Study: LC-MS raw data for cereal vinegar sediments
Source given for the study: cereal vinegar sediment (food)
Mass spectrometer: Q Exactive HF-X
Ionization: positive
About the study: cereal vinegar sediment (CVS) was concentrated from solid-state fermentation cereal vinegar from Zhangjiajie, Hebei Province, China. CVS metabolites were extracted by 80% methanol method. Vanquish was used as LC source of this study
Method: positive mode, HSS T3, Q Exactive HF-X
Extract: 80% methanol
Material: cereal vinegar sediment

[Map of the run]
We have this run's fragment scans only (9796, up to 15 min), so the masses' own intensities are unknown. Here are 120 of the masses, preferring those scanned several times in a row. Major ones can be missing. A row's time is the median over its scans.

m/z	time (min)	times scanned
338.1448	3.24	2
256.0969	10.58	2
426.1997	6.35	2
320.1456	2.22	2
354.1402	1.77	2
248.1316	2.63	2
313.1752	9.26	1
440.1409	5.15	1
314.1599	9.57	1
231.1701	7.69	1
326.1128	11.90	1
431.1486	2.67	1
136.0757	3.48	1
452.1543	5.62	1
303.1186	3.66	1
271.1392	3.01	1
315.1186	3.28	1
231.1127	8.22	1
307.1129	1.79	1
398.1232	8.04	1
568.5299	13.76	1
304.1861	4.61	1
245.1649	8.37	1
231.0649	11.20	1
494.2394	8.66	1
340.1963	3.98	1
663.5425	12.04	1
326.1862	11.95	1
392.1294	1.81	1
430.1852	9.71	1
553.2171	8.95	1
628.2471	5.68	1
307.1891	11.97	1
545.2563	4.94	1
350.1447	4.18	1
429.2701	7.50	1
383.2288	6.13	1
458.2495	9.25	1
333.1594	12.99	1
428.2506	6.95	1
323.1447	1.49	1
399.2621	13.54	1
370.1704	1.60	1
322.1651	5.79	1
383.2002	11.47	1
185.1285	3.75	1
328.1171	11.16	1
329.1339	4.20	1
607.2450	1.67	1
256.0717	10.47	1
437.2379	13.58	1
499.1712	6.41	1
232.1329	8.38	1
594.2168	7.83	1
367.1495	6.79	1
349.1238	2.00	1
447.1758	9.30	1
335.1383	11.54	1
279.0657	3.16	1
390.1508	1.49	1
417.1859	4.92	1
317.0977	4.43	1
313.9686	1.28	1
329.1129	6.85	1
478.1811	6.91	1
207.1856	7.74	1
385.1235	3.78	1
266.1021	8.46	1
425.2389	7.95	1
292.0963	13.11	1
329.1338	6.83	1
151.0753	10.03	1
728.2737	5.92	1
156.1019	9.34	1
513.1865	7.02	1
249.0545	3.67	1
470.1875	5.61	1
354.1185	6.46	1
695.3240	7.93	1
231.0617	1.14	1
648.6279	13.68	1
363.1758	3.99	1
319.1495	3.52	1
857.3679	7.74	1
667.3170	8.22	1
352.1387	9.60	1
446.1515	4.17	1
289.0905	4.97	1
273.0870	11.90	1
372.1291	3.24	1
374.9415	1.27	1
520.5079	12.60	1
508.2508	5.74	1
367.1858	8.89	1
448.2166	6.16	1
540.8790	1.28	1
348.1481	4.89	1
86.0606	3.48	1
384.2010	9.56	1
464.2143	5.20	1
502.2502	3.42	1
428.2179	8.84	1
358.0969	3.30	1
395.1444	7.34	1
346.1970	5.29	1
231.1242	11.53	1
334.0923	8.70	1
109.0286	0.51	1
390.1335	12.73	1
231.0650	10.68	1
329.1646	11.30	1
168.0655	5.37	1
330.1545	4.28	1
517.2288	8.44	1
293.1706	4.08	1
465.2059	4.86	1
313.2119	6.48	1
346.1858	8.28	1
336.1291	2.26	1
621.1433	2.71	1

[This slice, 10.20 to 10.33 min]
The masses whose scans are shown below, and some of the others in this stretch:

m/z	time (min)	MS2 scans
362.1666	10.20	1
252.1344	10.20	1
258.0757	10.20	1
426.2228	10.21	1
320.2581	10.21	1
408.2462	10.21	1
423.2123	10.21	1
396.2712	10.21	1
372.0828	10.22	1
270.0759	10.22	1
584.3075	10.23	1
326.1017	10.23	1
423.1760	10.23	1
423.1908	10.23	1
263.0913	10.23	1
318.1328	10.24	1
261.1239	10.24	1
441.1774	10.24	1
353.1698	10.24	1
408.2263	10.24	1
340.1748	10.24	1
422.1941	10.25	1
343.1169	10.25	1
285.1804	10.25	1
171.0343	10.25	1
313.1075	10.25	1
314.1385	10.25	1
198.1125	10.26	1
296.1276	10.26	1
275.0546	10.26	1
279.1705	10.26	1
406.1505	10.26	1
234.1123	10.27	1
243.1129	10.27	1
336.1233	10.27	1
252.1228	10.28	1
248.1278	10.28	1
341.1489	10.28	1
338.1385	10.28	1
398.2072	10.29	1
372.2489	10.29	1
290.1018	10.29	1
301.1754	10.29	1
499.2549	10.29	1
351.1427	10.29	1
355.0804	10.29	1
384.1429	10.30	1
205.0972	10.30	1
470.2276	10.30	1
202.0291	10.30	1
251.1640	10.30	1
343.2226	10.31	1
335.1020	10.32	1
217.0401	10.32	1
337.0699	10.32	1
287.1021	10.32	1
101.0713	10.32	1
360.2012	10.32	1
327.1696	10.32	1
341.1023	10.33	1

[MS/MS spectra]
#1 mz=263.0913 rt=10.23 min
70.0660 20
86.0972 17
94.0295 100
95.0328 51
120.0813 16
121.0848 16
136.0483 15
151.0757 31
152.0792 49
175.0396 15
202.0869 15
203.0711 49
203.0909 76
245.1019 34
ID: Neutral losses: C2H4O2 to 203.0711. By mass alone: 120.0813 C8H10N+, 94.0295 C5H4NO+, 86.0972 C5H12N+, 70.0660 C4H8N+. Possible markers: 120.0813 (phenylalanine immonium), 86.0972 (leucine or isoleucine immonium), 70.0660 (proline immonium).

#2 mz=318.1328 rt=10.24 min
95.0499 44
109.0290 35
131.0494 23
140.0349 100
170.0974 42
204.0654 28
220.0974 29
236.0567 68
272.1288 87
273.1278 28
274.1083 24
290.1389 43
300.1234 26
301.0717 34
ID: C17H20NO5+; most likely C17H19NO5 as [M+H]+. No structure assigned.
Fragment ions: m/z 95.0499 C6H7O+ | m/z 109.0290 C6H5O2+ | m/z 131.0494 C9H7O+ | m/z 140.0349 C6H6NO3+ | m/z 170.0974 C12H12N+ | m/z 220.0974 C12H14NO3+ loss of C5H6O2 | m/z 236.0567 C11H10NO5+ loss of C6H10 | m/z 272.1288 C16H18NO3+ loss of CH2O2 | m/z 274.1083 C15H16NO4+ loss of C2H4O | m/z 290.1389 C16H20NO4+ loss of CO | m/z 300.1234 C17H18NO4+ loss of H2O

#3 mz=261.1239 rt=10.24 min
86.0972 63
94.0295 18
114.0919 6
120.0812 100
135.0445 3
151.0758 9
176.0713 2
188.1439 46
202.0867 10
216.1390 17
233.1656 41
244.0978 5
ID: Tentatively cyclo(tyrosyl-prolyl), O=C1NC(Cc2ccc(O)cc2)C(=O)N2CCCC12 or a related isomer (C14H16N2O3, [M+H]+). Class: Carboxylic acids and derivatives.
Fragment ions: m/z 86.0972 C5H12N+ | m/z 94.0295 C5H4NO+ | m/z 114.0919 C6H12NO+ | m/z 120.0812 C8H10N+ | m/z 151.0758 C9H11O2+ | m/z 202.0867 C12H12NO2+ loss of C2H5NO | m/z 244.0978 C14H14NO3+ loss of NH3

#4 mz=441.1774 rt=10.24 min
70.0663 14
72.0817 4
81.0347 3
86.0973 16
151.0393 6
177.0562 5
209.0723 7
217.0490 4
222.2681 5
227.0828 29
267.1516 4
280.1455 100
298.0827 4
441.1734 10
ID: By mass alone: 86.0973 C5H12N+. Possible markers: 86.0973 (leucine or isoleucine immonium).

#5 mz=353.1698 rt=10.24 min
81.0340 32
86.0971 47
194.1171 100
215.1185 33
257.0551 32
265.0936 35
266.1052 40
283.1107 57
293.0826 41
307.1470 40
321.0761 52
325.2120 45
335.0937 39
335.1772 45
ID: By mass alone: 86.0971 C5H12N+, 81.0340 C5H5O+. Possible markers: 86.0971 (leucine or isoleucine immonium).

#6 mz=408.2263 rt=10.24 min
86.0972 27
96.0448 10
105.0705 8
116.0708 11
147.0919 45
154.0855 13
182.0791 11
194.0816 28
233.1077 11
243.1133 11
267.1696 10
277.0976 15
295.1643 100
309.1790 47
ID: By mass alone: 147.0919 C9H11N2+, 116.0708 C5H10NO2+, 105.0705 C8H9+, 96.0448 C5H6NO+, 86.0972 C5H12N+. Possible markers: 86.0972 (leucine or isoleucine immonium).

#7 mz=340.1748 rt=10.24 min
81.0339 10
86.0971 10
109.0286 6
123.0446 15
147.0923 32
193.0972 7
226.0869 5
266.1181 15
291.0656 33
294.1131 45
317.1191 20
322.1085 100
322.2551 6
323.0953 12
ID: By mass alone: 147.0923 C9H11N2+, 123.0446 C7H7O2+, 109.0286 C6H5O2+, 86.0971 C5H12N+, 81.0339 C5H5O+.

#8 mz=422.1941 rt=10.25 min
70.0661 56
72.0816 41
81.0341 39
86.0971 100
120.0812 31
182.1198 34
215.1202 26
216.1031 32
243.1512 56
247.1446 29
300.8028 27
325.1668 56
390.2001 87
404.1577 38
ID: By mass alone: 120.0812 C8H10N+, 86.0971 C5H12N+, 81.0341 C5H5O+, 72.0816 C4H10N+, 70.0661 C4H8N+. Possible markers: 120.0812 (phenylalanine immonium), 86.0971 (leucine or isoleucine immonium), 70.0661 (proline immonium).

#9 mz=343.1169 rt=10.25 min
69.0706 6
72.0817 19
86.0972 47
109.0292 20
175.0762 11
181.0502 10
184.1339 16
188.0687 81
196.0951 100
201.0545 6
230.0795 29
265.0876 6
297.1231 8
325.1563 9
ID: By mass alone: 109.0292 C6H5O2+, 86.0972 C5H12N+, 72.0817 C4H10N+, 69.0706 C5H9+. Possible markers: 86.0972 (leucine or isoleucine immonium).

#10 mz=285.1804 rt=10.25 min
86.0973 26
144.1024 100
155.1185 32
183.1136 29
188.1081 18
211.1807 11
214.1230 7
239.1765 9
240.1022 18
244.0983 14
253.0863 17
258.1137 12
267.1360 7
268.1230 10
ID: The ion is C14H25N2O4+.
Fragment ions: m/z 86.0973 C5H12N+ | m/z 144.1024 C7H14NO2+ | m/z 155.1185 C8H15N2O+ | m/z 183.1136 C9H15N2O2+ | m/z 188.1081 C12H14NO+ | m/z 211.1807 C12H23N2O+ loss of C2H2O3 | m/z 214.1230 C14H16NO+ | m/z 239.1765 C13H23N2O2+ loss of CH2O2

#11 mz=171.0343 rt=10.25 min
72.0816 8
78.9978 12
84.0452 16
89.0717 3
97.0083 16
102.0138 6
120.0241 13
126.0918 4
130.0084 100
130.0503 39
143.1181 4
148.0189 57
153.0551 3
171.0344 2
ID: By mass alone: 84.0452 C4H6NO+. Possible markers: 84.0452 (glutamate or glutamine fragment).

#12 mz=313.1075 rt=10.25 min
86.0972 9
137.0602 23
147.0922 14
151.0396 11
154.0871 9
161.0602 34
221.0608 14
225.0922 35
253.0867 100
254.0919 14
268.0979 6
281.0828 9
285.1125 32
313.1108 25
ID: C18H17O5+; most likely C18H16O5 as [M+H]+. No structure assigned.
Fragment ions: m/z 137.0602 C8H9O2+ | m/z 151.0396 C8H7O3+ | m/z 161.0602 C10H9O2+ | m/z 221.0608 C15H9O2+ loss of C3H8O3 | m/z 225.0922 C15H13O2+ loss of C3H4O3 | m/z 253.0867 C16H13O3+ loss of C2H4O2 | m/z 281.0828 C17H13O4+ loss of CH4O | m/z 285.1125 C17H17O4+ loss of CO | m/z 313.1108 C18H17O5+ precursor

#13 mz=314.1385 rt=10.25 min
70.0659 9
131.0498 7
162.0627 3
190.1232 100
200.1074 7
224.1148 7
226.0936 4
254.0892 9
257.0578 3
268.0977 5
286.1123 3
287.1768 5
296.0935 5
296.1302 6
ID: Ion formula probably C18H20NO4+.
Fragment ions: m/z 70.0659 C4H8N+ | m/z 131.0498 C9H7O+ | m/z 190.1232 C12H16NO+ | m/z 200.1074 C13H14NO+ | m/z 268.0977 C16H14NO3+ loss of C2H6O | m/z 296.1302 C18H18NO3+ loss of H2O

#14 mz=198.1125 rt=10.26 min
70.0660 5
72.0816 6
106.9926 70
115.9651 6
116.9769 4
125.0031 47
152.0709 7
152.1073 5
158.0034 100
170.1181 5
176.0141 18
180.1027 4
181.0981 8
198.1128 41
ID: Ion formula probably C10H16NO3+. This spectrum alone may not be enough to confirm it. Much of the strong signal is not assigned to this ion.

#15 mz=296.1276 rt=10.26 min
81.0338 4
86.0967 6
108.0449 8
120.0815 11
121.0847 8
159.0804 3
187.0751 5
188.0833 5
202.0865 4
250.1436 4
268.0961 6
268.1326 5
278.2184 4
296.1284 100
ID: Ion formula probably C18H18NO3+. A better scan would help confirm this.

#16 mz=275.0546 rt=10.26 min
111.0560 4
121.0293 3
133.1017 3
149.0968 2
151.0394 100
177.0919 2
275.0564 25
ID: Ion formula probably C14H11O6+.
Fragment ions: m/z 151.0394 C8H7O3+ | m/z 275.0564 C14H11O6+ precursor

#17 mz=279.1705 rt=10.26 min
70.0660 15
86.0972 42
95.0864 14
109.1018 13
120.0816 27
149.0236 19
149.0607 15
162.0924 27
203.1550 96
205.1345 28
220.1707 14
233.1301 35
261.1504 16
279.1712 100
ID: Ion formula probably C15H23N2O3+. This ion alone may not settle the call.
Fragment ions: m/z 70.0660 C4H8N+ | m/z 86.0972 C5H12N+ | m/z 95.0864 C7H11+ | m/z 109.1018 C8H13+ | m/z 120.0816 C8H10N+ | m/z 149.0236 C8H5O3+ | m/z 149.0607 C9H9O2+ | m/z 162.0924 C10H12NO+ | m/z 203.1550 C13H19N2+ loss of C2H4O3 | m/z 205.1345 C12H17N2O+ loss of C3H6O2 | m/z 220.1707 C14H22NO+ loss of CHNO2 | m/z 233.1301 C13H17N2O2+ loss of C2H6O | m/z 279.1712 C15H23N2O3+ precursor

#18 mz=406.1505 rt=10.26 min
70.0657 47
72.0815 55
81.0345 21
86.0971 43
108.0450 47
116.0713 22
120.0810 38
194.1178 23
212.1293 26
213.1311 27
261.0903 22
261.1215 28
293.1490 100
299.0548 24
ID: By mass alone: 120.0810 C8H10N+, 116.0713 C5H10NO2+, 108.0450 C6H6NO+, 86.0971 C5H12N+, 81.0345 C5H5O+, 72.0815 C4H10N+, 70.0657 C4H8N+. Possible markers: 120.0810 (phenylalanine immonium), 86.0971 (leucine or isoleucine immonium), 70.0657 (proline immonium).

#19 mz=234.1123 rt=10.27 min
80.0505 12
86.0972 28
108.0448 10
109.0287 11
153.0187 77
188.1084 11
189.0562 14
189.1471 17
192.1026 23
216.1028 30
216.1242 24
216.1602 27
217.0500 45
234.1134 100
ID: Ion formula probably C13H16NO3+.

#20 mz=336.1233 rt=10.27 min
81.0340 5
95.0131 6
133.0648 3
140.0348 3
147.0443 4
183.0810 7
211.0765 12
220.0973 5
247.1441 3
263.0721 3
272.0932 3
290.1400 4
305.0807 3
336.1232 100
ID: Ion formula probably C20H18NO4+. This ion alone may not settle the call.
Fragment ions: m/z 81.0340 C5H5O+ | m/z 95.0131 C5H3O2+ | m/z 133.0648 C9H9O+ | m/z 140.0348 C6H6NO3+ | m/z 147.0443 C9H7O2+ | m/z 183.0810 C13H11O+ | m/z 211.0765 C14H11O2+ | m/z 220.0973 C12H14NO3+ | m/z 263.0721 C17H11O3+ loss of C3H7NO | m/z 272.0932 C15H14NO4+ loss of C5H4 | m/z 336.1232 C20H18NO4+ precursor

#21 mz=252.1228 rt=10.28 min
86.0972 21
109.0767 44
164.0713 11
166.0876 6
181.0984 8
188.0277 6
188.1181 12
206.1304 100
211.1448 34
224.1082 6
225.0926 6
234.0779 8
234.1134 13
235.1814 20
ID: C13H18NO4+; most likely C13H17NO4 as [M+H]+. No structure assigned.

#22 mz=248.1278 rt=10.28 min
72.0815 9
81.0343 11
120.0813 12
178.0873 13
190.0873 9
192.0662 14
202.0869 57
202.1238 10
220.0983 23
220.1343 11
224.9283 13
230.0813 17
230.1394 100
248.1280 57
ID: C14H18NO3+; most likely C14H17NO3 as [M+H]+. No structure assigned.
Fragment ions: m/z 72.0815 C4H10N+ | m/z 81.0343 C5H5O+ | m/z 120.0813 C8H10N+ | m/z 178.0873 C10H12NO2+ loss of C4H6O | m/z 190.0873 C11H12NO2+ loss of C3H6O | m/z 192.0662 C10H10NO3+ loss of C4H8 | m/z 202.0869 C12H12NO2+ loss of C2H6O | m/z 202.1238 C13H16NO+ loss of CH2O2 | m/z 220.0983 C12H14NO3+ loss of C2H4 | m/z 220.1343 C13H18NO2+ loss of CO | m/z 248.1280 C14H18NO3+ precursor

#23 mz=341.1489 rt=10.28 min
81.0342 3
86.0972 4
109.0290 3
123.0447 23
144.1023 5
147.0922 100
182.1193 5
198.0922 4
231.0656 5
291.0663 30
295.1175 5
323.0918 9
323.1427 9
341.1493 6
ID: Ion formula probably C19H21N2O4+.
Fragment ions: m/z 123.0447 C7H7O2+ | m/z 144.1023 C7H14NO2+ | m/z 147.0922 C9H11N2+ | m/z 182.1193 C10H16NO2+ | m/z 231.0656 C13H11O4+ | m/z 341.1493 C19H21N2O4+ precursor

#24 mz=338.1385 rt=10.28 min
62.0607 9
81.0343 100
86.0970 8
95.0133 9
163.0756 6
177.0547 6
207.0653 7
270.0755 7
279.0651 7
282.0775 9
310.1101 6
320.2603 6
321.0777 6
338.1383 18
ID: Tentative formulas, best first: C20H20NO4+ 0.81. If C20H20NO4+: peaks explained: 282.0775 C16H12NO4+, 207.0653 C11H11O4+, 177.0547 C10H9O3+, 163.0756 C10H11O2+, 95.0133 C5H3O2+, 86.0970 C5H12N+, 81.0343 C5H5O+, 62.0607 C2H8NO+.

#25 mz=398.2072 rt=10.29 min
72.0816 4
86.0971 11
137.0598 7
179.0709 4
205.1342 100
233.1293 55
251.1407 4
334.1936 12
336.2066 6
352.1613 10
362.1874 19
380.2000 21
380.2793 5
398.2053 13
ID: C22H28N3O4+; most likely C22H27N3O4 as [M+H]+. No structure assigned.
Fragment ions: m/z 72.0816 C4H10N+ | m/z 86.0971 C5H12N+ | m/z 137.0598 C8H9O2+ | m/z 179.0709 C10H11O3+ | m/z 205.1342 C12H17N2O+ | m/z 233.1293 C13H17N2O2+ | m/z 251.1407 C13H19N2O3+ | m/z 334.1936 C21H24N3O+ loss of CH2O2 + H2O | m/z 362.1874 C22H24N3O2+ loss of 2 H2O | m/z 380.2000 C22H26N3O3+ loss of H2O | m/z 398.2053 C22H28N3O4+ precursor

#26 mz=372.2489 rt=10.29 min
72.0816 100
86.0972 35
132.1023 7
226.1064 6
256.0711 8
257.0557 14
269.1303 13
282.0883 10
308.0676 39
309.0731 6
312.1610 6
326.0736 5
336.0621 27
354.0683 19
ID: Ion formula probably C18H34N3O5+.
Fragment ions: m/z 72.0816 C4H10N+ | m/z 86.0972 C5H12N+ | m/z 132.1023 C6H14NO2+

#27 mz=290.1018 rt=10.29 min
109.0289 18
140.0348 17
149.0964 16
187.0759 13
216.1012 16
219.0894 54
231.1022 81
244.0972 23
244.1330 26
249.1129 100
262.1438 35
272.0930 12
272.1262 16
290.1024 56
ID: C15H16NO5+; most likely C15H15NO5 as [M+H]+. No structure assigned.
Fragment ions: m/z 109.0289 C6H5O2+ | m/z 140.0348 C6H6NO3+ | m/z 149.0964 C10H13O+ | m/z 187.0759 C12H11O2+ | m/z 219.0894 C12H13NO3+• | m/z 231.1022 C14H15O3+ loss of CHNO2 | m/z 244.0972 C14H14NO3+ loss of CH2O2 | m/z 272.0930 C15H14NO4+ loss of H2O | m/z 290.1024 C15H16NO5+ precursor

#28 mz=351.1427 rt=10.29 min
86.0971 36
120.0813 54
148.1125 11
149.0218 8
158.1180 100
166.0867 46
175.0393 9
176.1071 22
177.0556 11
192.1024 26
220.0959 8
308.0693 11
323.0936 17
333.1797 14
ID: By mass alone: 158.1180 C8H16NO2+, 148.1125 C10H14N+, 120.0813 C8H10N+, 86.0971 C5H12N+. Possible markers: 120.0813 (phenylalanine immonium), 86.0971 (leucine or isoleucine immonium).

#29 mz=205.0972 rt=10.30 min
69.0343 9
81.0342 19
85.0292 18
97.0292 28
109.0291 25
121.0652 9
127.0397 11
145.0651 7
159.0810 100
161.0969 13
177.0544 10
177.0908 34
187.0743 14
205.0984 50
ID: The ion is C11H13N2O2+.

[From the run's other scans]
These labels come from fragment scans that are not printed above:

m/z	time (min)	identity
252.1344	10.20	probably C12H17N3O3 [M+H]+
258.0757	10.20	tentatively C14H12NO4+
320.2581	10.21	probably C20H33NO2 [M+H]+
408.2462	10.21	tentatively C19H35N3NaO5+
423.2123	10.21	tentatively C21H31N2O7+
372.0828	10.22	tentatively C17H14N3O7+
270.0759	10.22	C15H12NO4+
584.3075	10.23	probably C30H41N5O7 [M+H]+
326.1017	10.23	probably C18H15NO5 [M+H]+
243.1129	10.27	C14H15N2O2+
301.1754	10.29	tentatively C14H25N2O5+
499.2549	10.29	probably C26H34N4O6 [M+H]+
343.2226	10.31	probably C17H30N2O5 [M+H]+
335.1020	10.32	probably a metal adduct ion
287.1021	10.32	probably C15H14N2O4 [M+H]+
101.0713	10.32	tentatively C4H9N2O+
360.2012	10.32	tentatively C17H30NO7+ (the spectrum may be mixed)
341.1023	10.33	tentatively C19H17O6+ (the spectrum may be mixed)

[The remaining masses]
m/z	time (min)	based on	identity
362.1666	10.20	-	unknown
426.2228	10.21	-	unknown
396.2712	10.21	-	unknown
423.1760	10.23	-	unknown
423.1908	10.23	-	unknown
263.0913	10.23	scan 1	unknown
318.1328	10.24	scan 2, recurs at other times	probably C17H19NO5 [M+H]+ (perhaps background, or a peak's tail)
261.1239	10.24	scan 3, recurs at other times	tentatively cyclo(tyrosyl-prolyl) or an isomer, C14H16N2O3 [M+H]+ (perhaps background, or a peak's tail)
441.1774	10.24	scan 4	unknown
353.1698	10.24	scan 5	unknown
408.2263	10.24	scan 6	unknown
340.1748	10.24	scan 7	unknown
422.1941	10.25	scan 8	unknown
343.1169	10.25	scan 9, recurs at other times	unknown (perhaps background, or a peak's tail)
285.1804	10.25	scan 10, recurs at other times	C14H25N2O4+ (perhaps background, or a peak's tail)
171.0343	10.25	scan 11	unknown
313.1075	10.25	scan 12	probably C18H16O5 [M+H]+
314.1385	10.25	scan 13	tentatively C18H20NO4+
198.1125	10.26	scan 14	tentatively C10H16NO3+ (the spectrum may be mixed)
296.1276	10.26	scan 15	tentatively C18H18NO3+
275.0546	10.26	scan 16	tentatively C14H11O6+
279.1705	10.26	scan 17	tentatively C15H23N2O3+
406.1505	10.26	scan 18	unknown
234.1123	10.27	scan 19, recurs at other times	tentatively C13H16NO3+ (perhaps background, or a peak's tail)
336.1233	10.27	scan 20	tentatively C20H18NO4+
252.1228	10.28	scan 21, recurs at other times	probably C13H17NO4 [M+H]+ (perhaps background, or a peak's tail)
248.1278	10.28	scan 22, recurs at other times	probably C14H17NO3 [M+H]+ (perhaps background, or a peak's tail)
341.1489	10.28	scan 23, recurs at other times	tentatively C19H21N2O4+ (perhaps background, or a peak's tail)
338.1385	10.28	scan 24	unknown
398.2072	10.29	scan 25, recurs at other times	probably C22H27N3O4 [M+H]+ (perhaps background, or a peak's tail)
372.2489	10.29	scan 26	tentatively C18H34N3O5+
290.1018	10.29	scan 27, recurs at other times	probably C15H15NO5 [M+H]+ (perhaps background, or a peak's tail)
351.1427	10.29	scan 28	unknown
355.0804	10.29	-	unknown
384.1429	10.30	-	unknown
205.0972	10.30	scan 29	probably C11H13N2O2+
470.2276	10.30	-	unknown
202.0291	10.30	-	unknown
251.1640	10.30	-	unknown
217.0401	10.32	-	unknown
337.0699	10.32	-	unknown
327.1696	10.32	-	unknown